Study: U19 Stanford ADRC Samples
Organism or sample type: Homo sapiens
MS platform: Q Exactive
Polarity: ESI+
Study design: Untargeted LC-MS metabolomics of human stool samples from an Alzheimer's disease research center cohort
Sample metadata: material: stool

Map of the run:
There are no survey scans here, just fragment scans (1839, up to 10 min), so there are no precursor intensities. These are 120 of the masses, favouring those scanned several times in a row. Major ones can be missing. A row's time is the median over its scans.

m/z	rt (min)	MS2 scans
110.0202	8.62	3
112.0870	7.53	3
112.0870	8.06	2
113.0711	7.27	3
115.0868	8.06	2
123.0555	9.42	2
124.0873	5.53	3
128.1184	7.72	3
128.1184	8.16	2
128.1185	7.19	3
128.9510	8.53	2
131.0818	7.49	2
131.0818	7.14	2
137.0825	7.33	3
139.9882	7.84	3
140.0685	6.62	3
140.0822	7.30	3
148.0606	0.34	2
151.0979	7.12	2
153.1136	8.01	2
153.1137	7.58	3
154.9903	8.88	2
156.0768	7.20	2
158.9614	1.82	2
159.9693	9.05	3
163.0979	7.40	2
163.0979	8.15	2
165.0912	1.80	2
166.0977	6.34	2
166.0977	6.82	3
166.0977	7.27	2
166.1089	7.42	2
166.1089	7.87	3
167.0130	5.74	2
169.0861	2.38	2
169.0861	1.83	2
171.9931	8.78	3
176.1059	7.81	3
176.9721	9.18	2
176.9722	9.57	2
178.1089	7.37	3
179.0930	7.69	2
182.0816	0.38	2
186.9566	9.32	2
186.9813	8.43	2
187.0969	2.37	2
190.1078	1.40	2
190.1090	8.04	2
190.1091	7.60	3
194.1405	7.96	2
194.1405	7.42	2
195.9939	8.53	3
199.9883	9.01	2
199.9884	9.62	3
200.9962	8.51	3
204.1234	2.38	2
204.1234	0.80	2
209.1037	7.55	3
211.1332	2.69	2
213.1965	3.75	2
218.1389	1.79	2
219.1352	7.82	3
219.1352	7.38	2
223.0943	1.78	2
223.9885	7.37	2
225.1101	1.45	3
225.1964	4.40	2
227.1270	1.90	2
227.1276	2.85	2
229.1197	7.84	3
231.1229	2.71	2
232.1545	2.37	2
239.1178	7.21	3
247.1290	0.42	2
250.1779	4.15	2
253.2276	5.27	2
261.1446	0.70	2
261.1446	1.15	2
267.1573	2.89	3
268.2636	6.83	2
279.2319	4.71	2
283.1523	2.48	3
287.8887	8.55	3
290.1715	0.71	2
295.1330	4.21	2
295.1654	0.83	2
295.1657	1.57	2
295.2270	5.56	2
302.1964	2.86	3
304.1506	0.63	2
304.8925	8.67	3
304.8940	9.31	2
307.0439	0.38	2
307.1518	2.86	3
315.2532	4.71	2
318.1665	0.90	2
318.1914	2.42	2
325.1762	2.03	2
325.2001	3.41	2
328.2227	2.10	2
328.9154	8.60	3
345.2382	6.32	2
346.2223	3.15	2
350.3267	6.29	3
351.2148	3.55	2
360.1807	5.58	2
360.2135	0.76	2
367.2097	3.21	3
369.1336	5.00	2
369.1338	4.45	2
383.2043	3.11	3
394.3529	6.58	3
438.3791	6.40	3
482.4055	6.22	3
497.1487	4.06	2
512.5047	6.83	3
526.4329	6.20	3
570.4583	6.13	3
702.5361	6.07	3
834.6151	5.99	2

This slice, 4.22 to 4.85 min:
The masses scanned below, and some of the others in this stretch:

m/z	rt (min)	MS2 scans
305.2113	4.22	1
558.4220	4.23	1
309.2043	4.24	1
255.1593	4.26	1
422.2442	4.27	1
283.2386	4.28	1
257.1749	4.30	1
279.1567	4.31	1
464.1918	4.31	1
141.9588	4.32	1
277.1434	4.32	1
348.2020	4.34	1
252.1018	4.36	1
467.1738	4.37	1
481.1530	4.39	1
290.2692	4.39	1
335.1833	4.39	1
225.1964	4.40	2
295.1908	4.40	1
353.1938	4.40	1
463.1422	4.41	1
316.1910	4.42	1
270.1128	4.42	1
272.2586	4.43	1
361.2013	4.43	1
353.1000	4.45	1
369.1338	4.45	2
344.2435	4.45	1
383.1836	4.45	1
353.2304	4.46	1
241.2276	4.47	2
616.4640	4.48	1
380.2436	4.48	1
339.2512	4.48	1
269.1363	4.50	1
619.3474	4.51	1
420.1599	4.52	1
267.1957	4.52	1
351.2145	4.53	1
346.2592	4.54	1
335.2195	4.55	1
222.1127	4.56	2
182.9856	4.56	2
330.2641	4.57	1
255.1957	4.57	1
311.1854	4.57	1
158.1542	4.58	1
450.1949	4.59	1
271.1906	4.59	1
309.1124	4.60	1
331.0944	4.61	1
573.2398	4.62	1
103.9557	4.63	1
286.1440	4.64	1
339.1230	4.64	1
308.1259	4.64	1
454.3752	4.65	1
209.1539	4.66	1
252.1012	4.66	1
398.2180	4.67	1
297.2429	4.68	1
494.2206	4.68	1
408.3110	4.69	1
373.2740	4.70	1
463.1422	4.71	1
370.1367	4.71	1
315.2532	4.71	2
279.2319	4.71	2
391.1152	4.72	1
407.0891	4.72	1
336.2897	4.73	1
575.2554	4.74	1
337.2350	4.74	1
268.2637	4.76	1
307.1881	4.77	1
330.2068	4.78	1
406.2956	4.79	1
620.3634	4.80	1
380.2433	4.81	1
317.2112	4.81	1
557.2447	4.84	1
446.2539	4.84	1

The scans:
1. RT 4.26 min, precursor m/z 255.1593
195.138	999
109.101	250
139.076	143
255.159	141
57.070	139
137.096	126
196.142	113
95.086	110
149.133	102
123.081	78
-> The ion is C14H23O4+. Confidence 0.99.
Assigned peaks:
- 57.070 C4H9+
- 95.086 C7H11+
- 109.101 C8H13+
- 123.081 C8H11O+
- 137.096 C9H13O+
- 139.076 C8H11O2+
- 149.133 C11H17+
- 195.138 C12H19O2+ loss of C2H4O2
- 255.159 precursor

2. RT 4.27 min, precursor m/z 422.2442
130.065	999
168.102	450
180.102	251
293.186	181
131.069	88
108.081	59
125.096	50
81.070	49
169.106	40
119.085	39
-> Ion C25H32N3O3+, likely [M+H]+ of C25H31N3O3; structure open. Confidence 0.88.
Assigned peaks:
- 81.070 C6H9+
- 108.081 C7H10N+
- 125.096 C8H13O+
- 130.065 C9H8N+
- 168.102 C9H14NO2+
- 180.102 C10H14NO2+
- 293.186 C16H25N2O3+

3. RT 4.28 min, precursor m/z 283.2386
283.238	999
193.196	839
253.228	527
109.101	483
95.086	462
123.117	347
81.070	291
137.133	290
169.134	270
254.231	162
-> Ion C16H31N2O2+, likely [M+H]+ of C16H30N2O2; structure open. Confidence 0.84.
Assigned peaks:
- 81.070 C6H9+
- 95.086 C7H11+
- 109.101 C8H13+
- 123.117 C9H15+
- 137.133 C10H17+
- 169.134 C9H17N2O+
- 193.196 C14H25+ loss of C2H6N2O2
- 253.228 C15H29N2O+ loss of CH2O
- 283.238 precursor

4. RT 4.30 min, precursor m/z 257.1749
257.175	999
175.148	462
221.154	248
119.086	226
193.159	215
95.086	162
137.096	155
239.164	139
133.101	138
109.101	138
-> A weak lead: FA 14:2;O2, C14H24O4, [M+H]+. Confidence 0.65.
Assigned peaks:
- 95.086 C7H11+
- 109.101 C8H13+
- 119.086 C9H11+
- 133.101 C10H13+
- 137.096 C9H13O+
- 175.148 C13H19+
- 193.159 C13H21O+ loss of CH2O2 + H2O
- 221.154 C14H21O2+ loss of 2 H2O
- 239.164 C14H23O3+ loss of H2O
- 257.175 precursor

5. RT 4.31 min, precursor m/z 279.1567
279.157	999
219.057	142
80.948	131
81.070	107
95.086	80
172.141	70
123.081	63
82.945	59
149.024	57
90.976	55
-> Comes out with scan 4, and together they fit one molecule, C14H24O4, as [M+H]+ there and [M+Na]+ here. The ion is then C14H24NaO4+.

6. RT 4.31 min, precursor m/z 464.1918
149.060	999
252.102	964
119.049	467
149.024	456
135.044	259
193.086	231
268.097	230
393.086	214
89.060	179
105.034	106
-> Best ion formula, uncertain: C23H30NO9+. A better scan would help confirm this. Confidence 0.76.
Assigned peaks:
- 89.060 C4H9O2+
- 105.034 C7H5O+
- 119.049 C8H7O+
- 135.044 C8H7O2+
- 149.024 C8H5O3+
- 149.060 C9H9O2+
- 193.086 C11H13O3+
- 252.102 C16H14NO2+
- 268.097 C16H14NO3+

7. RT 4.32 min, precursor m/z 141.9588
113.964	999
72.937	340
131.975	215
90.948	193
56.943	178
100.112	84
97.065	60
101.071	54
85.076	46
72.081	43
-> Reads as inorganic or metal-containing ion. Confidence 0.80.

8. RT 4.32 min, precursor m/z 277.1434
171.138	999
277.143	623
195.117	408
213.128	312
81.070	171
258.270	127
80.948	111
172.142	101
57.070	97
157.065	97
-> The ion is C16H21O4+.

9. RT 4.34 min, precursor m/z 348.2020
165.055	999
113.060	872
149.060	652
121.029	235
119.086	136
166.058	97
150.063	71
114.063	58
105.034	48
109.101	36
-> Likely Tetraethylene glycol dimethacrylate, C=C(C)C(=O)OCCOCCOCCOCCOC(=O)C(=C)C (C16H26O7, [M+NH4]+). Confidence 0.74.
Chance of each structure for C16H26O7 [M+NH4]+:
- Tetraethylene glycol dimethacrylate, C=C(C)C(=O)OCCOCCOCCOCCOC(=O)C(=C)C 0.74
- other 0.26
Assigned peaks:
- 105.034 C7H5O+
- 113.060 C6H9O2+ (piece *CCOC(=O)C(=C)C)
- 119.086 C9H11+
- 121.029 C7H5O2+
- 149.060 C9H9O2+
- 165.055 C9H9O3+

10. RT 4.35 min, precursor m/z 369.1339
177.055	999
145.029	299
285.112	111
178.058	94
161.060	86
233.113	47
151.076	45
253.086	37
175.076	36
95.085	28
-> [M+H]+, C21H20O6, COc1cc(C=CC(=O)CC(=O)C=Cc2ccc(O)c(OC)c2)ccc1O, curcumin [level 2] Alternative with the same formula: COc1cc(C=CC(=O)C=C(O)C=Cc2ccc(O)c(OC)c2)ccc1O.
Assigned peaks:
- 145.029 C9H5O2+
- 151.076 C9H11O2+
- 161.060 C10H9O2+
- 175.076 C11H11O2+
- 177.055 C10H9O3+
- 253.086 C16H13O3+
- 285.112 C17H17O4+ loss of C4H4O2

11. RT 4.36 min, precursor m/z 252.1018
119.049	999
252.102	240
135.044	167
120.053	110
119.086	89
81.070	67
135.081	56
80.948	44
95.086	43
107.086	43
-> The ion is C16H14NO2+. Confidence 0.98.
Assigned peaks:
- 81.070 C6H9+
- 119.049 C8H7O+
- 135.044 C8H7O2+
- 252.102 precursor

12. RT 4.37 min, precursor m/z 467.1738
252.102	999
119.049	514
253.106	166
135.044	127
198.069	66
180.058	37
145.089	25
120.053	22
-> [M+H]+ of C26H27ClN2O4; a weak lead is Cc1ccccc1C(=O)Nc1ccc(C(=O)Nc2ccc(Cl)cc2C(O)CCCO)c(C)c1 or something close to it. Confidence 0.50.
Chance of each structure for C26H27ClN2O4 [M+H]+:
- Cc1ccccc1C(=O)Nc1ccc(C(=O)Nc2ccc(Cl)cc2C(O)CCCO)c(C)c1 0.27
- Cc1ccccc1C(=O)Nc1ccc(C(=O)Nc2ccc(Cl)cc2C(O)CC(C)O)c(C)c1 (in silico) 0.12
- other 0.61
Assigned peaks:
- 119.049 C8H7O+
- 135.044 C8H7O2+
- 198.069 C10H13ClNO+
- 252.102 C16H14NO2+

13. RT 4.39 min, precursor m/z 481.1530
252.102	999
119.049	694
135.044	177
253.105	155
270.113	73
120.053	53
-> [M+H]+ of C26H25ClN2O5; best candidate, uncertain: Cc1ccccc1C(=O)Nc1ccc(C(=O)Nc2ccc(Cl)cc2C(O)CCC(=O)O)c(C)c1. Confidence 0.61. Class: Benzene and substituted derivatives.
Chance of each structure for C26H25ClN2O5 [M+H]+:
- Cc1ccccc1C(=O)Nc1ccc(C(=O)Nc2ccc(Cl)cc2C(O)CCC(=O)O)c(C)c1 0.61
- other 0.39
Assigned peaks:
- 119.049 C8H7O+
- 135.044 C8H7O2+
- 252.102 C16H14NO2+
- 270.113 C16H16NO3+

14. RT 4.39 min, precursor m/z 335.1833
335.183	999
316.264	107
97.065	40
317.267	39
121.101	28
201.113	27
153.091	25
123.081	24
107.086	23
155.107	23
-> Best ion formula, uncertain: C17H28NaO5+. A better scan would help confirm this. Confidence 0.81.
Assigned peaks:
- 97.065 C6H9O+
- 107.086 C8H11+
- 121.101 C9H13+
- 123.081 C8H11O+
- 153.091 C9H13O2+
- 155.107 C9H15O2+
- 201.113 C10H17O4+
- 335.183 precursor

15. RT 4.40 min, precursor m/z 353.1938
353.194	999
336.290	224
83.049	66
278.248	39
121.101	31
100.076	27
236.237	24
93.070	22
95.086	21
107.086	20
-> The ion is C17H30NaO6+. This ion alone may not settle the call.

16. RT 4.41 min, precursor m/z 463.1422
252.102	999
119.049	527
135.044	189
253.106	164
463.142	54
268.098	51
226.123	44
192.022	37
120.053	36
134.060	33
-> Comes out with scan 13, and the two masses fit one molecule, C26H25ClN2O5, as [M+H]+ there and [M+H-H2O]+ here. The ion is then C26H24ClN2O4+.
Assigned peaks:
- 119.049 C8H7O+
- 135.044 C8H7O2+
- 226.123 C15H16NO+
- 252.102 C16H14NO2+
- 268.098 C16H14NO3+
- 463.142 precursor

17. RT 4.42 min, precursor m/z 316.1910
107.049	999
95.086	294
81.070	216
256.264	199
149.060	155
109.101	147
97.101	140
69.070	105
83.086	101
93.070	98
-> [M+NH4]+ of C19H22O3; best candidate, uncertain: 1,7-bis(4-hydroxyphenyl)heptan-3-one, O=C(CCCCc1ccc(O)cc1)CCc1ccc(O)cc1. Confidence 0.52.
Chance of each structure for C19H22O3 [M+NH4]+:
- 1,7-bis(4-hydroxyphenyl)heptan-3-one, O=C(CCCCc1ccc(O)cc1)CCc1ccc(O)cc1 0.52
- other 0.48
Assigned peaks:
- 69.070 C5H9+
- 81.070 C6H9+
- 83.086 C6H11+
- 93.070 C7H9+
- 95.086 C7H11+
- 97.101 C7H13+
- 107.049 C7H7O+
- 109.101 C8H13+
- 149.060 C9H9O2+

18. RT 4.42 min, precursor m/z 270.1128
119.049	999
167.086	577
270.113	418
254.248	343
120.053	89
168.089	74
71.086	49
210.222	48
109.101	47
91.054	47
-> The ion is C16H16NO3+. Confidence 0.99. Class: Benzene and substituted derivatives.
Assigned peaks:
- 91.054 C7H7+
- 119.049 C8H7O+
- 167.086 C13H11+
- 270.113 precursor

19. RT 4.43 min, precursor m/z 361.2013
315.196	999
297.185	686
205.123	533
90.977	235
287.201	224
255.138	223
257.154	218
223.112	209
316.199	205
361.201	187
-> Ion C21H29O5+, likely [M+H]+ of C21H28O5; structure open. Confidence 0.92.
Assigned peaks:
- 205.123 C13H17O2+
- 255.138 C17H19O2+
- 257.154 C17H21O2+
- 287.201 C19H27O2+ loss of C2H2O3
- 297.185 C20H25O2+ loss of CH2O2 + H2O
- 315.196 C20H27O3+ loss of CH2O2
- 361.201 precursor

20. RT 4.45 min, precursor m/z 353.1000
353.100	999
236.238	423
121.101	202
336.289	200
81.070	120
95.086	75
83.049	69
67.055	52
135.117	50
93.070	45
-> Best ion formula, uncertain: C18H18NaO6+. A better scan would help confirm this.

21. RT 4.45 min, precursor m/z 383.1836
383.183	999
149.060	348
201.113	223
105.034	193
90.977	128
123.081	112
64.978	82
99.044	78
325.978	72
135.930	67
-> Comes out with scan 19, and together they fit one molecule, C21H28O5, as [M+H]+ there and [M+Na]+ here. That would make the ion C21H28NaO5+.
Assigned peaks:
- 99.044 C5H7O2+
- 105.034 C7H5O+
- 123.081 C8H11O+
- 149.060 C9H9O2+
- 201.113 C10H17O4+
- 383.183 precursor

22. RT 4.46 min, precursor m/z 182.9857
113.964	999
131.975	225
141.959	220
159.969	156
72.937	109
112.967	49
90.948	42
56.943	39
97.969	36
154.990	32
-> Reads as inorganic or metal-containing ion. Confidence 0.80.

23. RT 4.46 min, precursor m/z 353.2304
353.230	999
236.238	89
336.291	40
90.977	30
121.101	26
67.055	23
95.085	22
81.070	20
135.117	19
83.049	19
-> Ion C18H34NaO5+, likely [M+Na]+ of C18H34O5; structure open.

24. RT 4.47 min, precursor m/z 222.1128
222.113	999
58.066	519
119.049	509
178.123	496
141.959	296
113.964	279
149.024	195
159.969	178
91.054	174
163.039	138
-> The ion is C12H16NO3+. Confidence 1.00.
Assigned peaks:
- 58.066 C3H8N+
- 91.054 C7H7+
- 119.049 C8H7O+
- 149.024 C8H5O3+ loss of C4H11N
- 163.039 C9H7O3+ loss of C3H9N
- 178.123 C11H16NO+ loss of CO2
- 222.113 precursor

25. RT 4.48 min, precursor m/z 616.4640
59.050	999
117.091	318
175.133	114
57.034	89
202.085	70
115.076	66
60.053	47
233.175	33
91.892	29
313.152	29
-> Likely PPG (10), CC(O)COC(C)COC(C)COC(C)COC(C)COC(C)COC(C)COC(C)COC(C)COC(C)CO (C30H62O11, [M+NH4]+). Confidence 0.80. Class: Organooxygen compounds.
Chance of each structure for C30H62O11 [M+NH4]+:
- PPG (10), CC(O)COC(C)COC(C)COC(C)COC(C)COC(C)COC(C)COC(C)COC(C)COC(C)CO 0.80
- CC(O)COC(C)COC(C)COC(C)COC(C)COCC(C)OCC(C)OCC(C)OCC(C)OCC(C)O 0.06
- other 0.14
Assigned peaks:
- 57.034 C3H5O+
- 59.050 C3H7O+
- 115.076 C6H11O2+
- 117.091 C6H13O2+
- 175.133 C9H19O3+

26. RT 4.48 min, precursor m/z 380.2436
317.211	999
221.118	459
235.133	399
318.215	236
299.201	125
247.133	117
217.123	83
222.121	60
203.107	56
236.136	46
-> Ion C21H34NO5+, likely [M+NH4]+ of C21H30O5; structure open. Confidence 0.98. Class: Prenol lipids.
Assigned peaks:
- 203.107 C13H15O2+
- 217.123 C14H17O2+
- 221.118 C13H17O3+
- 235.133 C14H19O3+
- 247.133 C15H19O3+
- 299.201 C20H27O2+
- 317.211 C20H29O3+ loss of CH5NO2

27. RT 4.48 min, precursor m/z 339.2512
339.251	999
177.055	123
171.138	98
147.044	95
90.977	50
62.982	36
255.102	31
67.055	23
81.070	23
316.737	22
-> Best ion formula, uncertain: C18H36NaO4+. A better scan would help confirm this.

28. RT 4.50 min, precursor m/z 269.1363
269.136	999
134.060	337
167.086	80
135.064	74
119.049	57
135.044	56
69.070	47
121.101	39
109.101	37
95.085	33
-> The ion is C12H22NaO5+. This ion alone may not settle the call.

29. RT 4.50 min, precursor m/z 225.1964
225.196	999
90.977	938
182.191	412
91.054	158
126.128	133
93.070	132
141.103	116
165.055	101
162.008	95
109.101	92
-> Best ion formula, uncertain: C13H25N2O+. The call may need more than this one scan.

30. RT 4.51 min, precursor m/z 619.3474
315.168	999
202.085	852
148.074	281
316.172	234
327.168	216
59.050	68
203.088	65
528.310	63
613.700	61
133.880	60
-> Likely Stercobilinogen, CCC1C(=O)NC(Cc2[nH]c(Cc3[nH]c(CC4NC(=O)C(C)C4CC)c(C)c3CCC(=O)O)c(CCC(=O)O)c2C)C1C (C33H48N4O6, [M+Na]+). Confidence 0.75.
Chance of each structure for C33H48N4O6 [M+Na]+:
- Stercobilinogen, CCC1C(=O)NC(Cc2[nH]c(Cc3[nH]c(CC4NC(=O)C(C)C4CC)c(C)c3CCC(=O)O)c(CCC(=O)O)c2C)C1C 0.75
- other 0.25
Assigned peaks:
- 59.050 C3H7O+
- 148.074 C7H11NNaO+
- 202.085 C10H13NNaO2+
- 315.168 C16H24N2NaO3+
- 327.168 C17H24N2NaO3+
- 528.310 C32H43NNaO4+ loss of CH5N3O2

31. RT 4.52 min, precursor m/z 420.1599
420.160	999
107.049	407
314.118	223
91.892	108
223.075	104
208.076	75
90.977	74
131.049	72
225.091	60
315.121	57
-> Candidate ion formulas, none certain: C28H22NO3+ 0.55. The first would be C28H21NO3 as [M+H]+. Assuming C28H22NO3+: assigned product ions: 314.118 C21H16NO2+, 225.091 C15H13O2+, 223.075 C15H11O2+, 208.076 C14H10NO+, 131.049 C9H7O+, 107.049 C7H7O+. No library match.

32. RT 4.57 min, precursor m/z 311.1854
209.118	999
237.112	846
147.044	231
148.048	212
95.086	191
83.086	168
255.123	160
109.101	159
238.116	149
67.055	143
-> Best ion formula, uncertain: C17H27O5+. Confidence 0.82.
Assigned peaks:
- 67.055 C5H7+
- 83.086 C6H11+
- 95.086 C7H11+
- 109.101 C8H13+
- 147.044 C9H7O2+
- 209.118 C12H17O3+
- 237.112 C13H17O4+ loss of C4H10O
- 255.123 C13H19O5+ loss of C4H8

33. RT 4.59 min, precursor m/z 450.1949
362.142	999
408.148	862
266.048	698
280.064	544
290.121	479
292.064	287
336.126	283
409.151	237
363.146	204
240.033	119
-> Best ion formula, uncertain: C23H32NO6S+. Confidence 0.75.
Assigned peaks:
- 240.033 C10H10NO4S+
- 266.048 C12H12NO4S+
- 280.064 C13H14NO4S+
- 290.121 C16H20NO2S+
- 292.064 C14H14NO4S+
- 336.126 C17H22NO4S+
- 362.142 C19H24NO4S+ loss of C4H8O2
- 408.148 C20H26NO6S+ loss of C3H6

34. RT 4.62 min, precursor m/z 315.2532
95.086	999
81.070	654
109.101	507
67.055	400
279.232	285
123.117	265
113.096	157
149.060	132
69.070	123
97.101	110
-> Ion C18H35O4+, likely [M+H]+ of C18H34O4; structure open. Confidence 0.87. Class: Fatty Acyls.
Assigned peaks:
- 67.055 C5H7+
- 69.070 C5H9+
- 81.070 C6H9+
- 95.086 C7H11+
- 97.101 C7H13+
- 109.101 C8H13+
- 113.096 C7H13O+
- 123.117 C9H15+
- 279.232 C18H31O2+ loss of 2 H2O

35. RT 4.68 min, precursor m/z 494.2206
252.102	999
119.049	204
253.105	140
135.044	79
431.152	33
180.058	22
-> Candidate ion formulas, none certain: C25H36NO7S+ 0.43. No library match.

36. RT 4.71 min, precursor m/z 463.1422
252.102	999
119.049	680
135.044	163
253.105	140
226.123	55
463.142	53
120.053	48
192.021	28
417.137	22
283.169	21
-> The ion is C26H24ClN2O4+. Confidence 0.98. Class: Benzene and substituted derivatives.
Assigned peaks:
- 119.049 C8H7O+
- 135.044 C8H7O2+
- 226.123 C15H16NO+
- 252.102 C16H14NO2+
- 463.142 precursor

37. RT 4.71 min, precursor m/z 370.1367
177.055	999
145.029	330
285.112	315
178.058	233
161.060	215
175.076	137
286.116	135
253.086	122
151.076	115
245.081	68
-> Best ion formula, uncertain: C21H21O6+. The selected precursor is its M+1 isotope peak. Confidence 0.89.

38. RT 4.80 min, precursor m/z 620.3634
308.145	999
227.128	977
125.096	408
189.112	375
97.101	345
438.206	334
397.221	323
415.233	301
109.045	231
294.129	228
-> The ion is C30H54NO12+. Confidence 0.99.
Assigned peaks:
- 97.101 C7H13+
- 125.096 C8H13O+
- 189.112 C9H17O4+
- 227.128 C12H19O4+
- 294.129 C22H16N+
- 308.145 C23H18N+
- 415.233 C21H35O8+

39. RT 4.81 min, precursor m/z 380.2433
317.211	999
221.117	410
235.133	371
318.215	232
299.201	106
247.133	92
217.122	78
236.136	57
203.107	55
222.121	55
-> Ion C21H34NO5+, likely [M+NH4]+ of C21H30O5; structure open. Confidence 0.98. Class: Prenol lipids.
Assigned peaks:
- 203.107 C13H15O2+
- 217.122 C14H17O2+
- 221.117 C13H17O3+
- 235.133 C14H19O3+
- 247.133 C15H19O3+
- 299.201 C20H27O2+
- 317.211 C20H29O3+ loss of CH5NO2

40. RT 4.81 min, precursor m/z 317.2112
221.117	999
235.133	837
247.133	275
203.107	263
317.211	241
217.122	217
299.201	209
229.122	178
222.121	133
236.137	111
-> The ion is C20H29O3+. Confidence 1.00.
Assigned peaks:
- 203.107 C13H15O2+
- 217.122 C14H17O2+
- 221.117 C13H17O3+ loss of C7H12
- 229.122 C15H17O2+ loss of C5H12O
- 235.133 C14H19O3+ loss of C6H10
- 247.133 C15H19O3+ loss of C5H10
- 299.201 C20H27O2+ loss of H2O
- 317.211 precursor

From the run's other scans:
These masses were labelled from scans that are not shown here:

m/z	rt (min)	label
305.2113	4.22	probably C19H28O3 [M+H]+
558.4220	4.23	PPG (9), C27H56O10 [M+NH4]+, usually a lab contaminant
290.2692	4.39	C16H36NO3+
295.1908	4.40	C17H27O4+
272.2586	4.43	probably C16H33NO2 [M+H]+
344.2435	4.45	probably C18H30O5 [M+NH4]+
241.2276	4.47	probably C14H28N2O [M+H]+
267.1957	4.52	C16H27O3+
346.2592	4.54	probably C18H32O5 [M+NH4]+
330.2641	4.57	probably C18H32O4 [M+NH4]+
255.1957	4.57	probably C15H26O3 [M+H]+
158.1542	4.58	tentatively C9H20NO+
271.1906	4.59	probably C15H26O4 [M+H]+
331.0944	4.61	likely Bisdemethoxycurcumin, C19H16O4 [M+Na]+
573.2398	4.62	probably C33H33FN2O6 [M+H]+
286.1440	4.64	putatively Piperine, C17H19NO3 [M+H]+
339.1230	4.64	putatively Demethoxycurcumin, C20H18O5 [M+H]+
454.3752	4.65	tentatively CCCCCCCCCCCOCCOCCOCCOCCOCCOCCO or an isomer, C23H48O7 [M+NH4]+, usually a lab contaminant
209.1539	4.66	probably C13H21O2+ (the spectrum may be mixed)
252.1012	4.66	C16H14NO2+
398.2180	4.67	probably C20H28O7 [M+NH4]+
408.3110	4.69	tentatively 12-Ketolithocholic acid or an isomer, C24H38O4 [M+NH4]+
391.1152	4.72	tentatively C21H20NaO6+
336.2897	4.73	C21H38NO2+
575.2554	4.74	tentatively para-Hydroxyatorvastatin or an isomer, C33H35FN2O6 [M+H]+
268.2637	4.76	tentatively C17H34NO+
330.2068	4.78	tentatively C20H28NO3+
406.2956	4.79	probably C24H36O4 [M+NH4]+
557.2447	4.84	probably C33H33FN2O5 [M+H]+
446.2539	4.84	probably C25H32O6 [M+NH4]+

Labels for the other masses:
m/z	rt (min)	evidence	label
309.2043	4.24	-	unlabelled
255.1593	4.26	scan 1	C14H23O4+
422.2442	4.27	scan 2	probably C25H31N3O3 [M+H]+
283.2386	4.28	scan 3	probably C16H30N2O2 [M+H]+
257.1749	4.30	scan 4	tentatively FA 14:2;O2, C14H24O4 [M+H]+
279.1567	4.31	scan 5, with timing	probably [M+Na]+ of the molecule that gives 257.1749 (tentatively FA 14:2;O2)
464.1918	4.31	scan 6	tentatively C23H30NO9+
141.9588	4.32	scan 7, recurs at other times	probably an inorganic or metal-containing ion (perhaps background, or a peak's tail)
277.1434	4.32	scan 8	probably C16H21O4+
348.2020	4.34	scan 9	likely Tetraethylene glycol dimethacrylate, C16H26O7 [M+NH4]+, usually a lab contaminant
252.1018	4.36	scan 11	C16H14NO2+
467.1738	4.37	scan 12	tentatively Cc1ccccc1C(=O)Nc1ccc(C(=O)Nc2ccc(Cl)cc2C(O)CCCO)c(C)c1 or an isomer, C26H27ClN2O4 [M+H]+
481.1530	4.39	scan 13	tentatively Cc1ccccc1C(=O)Nc1ccc(C(=O)Nc2ccc(Cl)cc2C(O)CCC(=O)O)c(C)c1, C26H25ClN2O5 [M+H]+
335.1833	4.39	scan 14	tentatively C17H28NaO5+
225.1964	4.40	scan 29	tentatively C13H25N2O+
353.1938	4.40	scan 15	probably C17H30NaO6+
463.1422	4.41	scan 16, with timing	probably [M+H-H2O]+ of the molecule that gives 481.1530 (C26H25ClN2O5)
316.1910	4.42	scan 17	tentatively 1,7-bis(4-hydroxyphenyl)heptan-3-one, C19H22O3 [M+NH4]+
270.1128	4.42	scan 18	C16H16NO3+
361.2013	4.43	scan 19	probably C21H28O5 [M+H]+
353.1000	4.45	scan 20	tentatively C18H18NaO6+
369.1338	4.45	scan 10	putatively curcumin or an isomer, C21H20O6 [M+H]+
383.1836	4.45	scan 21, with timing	probably [M+Na]+ of the molecule that gives 361.2013 (C21H28O5)
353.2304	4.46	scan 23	probably C18H34O5 [M+Na]+
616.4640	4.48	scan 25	likely PPG (10), C30H62O11 [M+NH4]+, usually a lab contaminant
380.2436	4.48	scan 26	probably C21H30O5 [M+NH4]+
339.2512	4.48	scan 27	tentatively C18H36NaO4+
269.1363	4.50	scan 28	probably C12H22NaO5+
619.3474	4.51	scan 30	likely Stercobilinogen, C33H48N4O6 [M+Na]+
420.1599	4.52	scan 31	unlabelled
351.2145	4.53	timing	probably [M+Na]+ of the molecule that gives 346.2592 (C18H32O5)
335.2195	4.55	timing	probably [M+Na]+ of the molecule that gives 330.2641 (C18H32O4)
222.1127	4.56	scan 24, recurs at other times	C12H16NO3+ (perhaps background, or a peak's tail)
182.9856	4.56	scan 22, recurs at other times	probably an inorganic or metal-containing ion (perhaps background, or a peak's tail)
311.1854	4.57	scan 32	tentatively C17H27O5+
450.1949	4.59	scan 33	tentatively C23H32NO6S+
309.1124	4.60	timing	probably [M+H]+ of the molecule that gives 331.0944 (likely Bisdemethoxycurcumin)
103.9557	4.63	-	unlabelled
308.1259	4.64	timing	probably [M+Na]+ of the molecule that gives 286.1440 (putatively Piperine)
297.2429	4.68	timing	probably [M+H-H2O]+ of the molecule that gives 315.2532 (C18H34O4)
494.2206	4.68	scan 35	unlabelled
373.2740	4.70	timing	probably [M+H-H2O]+ of the molecule that gives 408.3110 (tentatively 12-Ketolithocholic acid or an isomer)
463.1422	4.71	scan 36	C26H24ClN2O4+
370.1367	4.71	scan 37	perhaps an isotope peak of C21H21O6+
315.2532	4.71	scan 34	probably C18H34O4 [M+H]+
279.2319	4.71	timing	probably [M+H-2H2O]+ of the molecule that gives 315.2532 (C18H34O4)
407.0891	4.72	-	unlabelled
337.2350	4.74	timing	probably [M+Na]+ of the molecule that gives 315.2532 (C18H34O4)
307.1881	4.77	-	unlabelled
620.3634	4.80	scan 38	C30H54NO12+
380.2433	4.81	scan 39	probably C21H30O5 [M+NH4]+
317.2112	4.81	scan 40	C20H29O3+

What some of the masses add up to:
- At 4.30 min, 2 masses probably come from one molecule, tentatively FA 14:2;O2 (C14H24O4): 257.1749 [M+H]+ and 279.1567 [M+Na]+.
- At 4.39 min, 2 masses probably come from one molecule, tentatively Cc1ccccc1C(=O)Nc1ccc(C(=O)Nc2ccc(Cl)cc2C(O)CCC(=O)O)c(C)c1 (C26H25ClN2O5): 481.1530 [M+H]+ and 463.1422 [M+H-H2O]+.
- At 4.43 min, 2 masses probably come from one molecule, C21H28O5: 361.2013 [M+H]+ and 383.1836 [M+Na]+.
- At 4.54 min, 2 masses probably come from one molecule, C18H32O5: 346.2592 [M+NH4]+ and 351.2145 [M+Na]+.
- At 4.57 min, 2 masses probably come from one molecule, C18H32O4: 330.2641 [M+NH4]+ and 335.2195 [M+Na]+.
- At 4.61 min, 2 masses probably come from one molecule, likely Bisdemethoxycurcumin (C19H16O4): 331.0944 [M+Na]+ and 309.1124 [M+H]+.
- At 4.64 min, 2 masses probably come from one molecule, putatively Piperine (C17H19NO3): 286.1440 [M+H]+ and 308.1259 [M+Na]+.
- At 4.69 min, 2 masses probably come from one molecule, tentatively 12-Ketolithocholic acid or an isomer (C24H38O4): 408.3110 [M+NH4]+ and 373.2740 [M+H-H2O]+.
- At 4.71 min, 4 masses probably come from one molecule, C18H34O4: 315.2532 [M+H]+, 337.2350 [M+Na]+, 297.2429 [M+H-H2O]+ and 279.2319 [M+H-2H2O]+.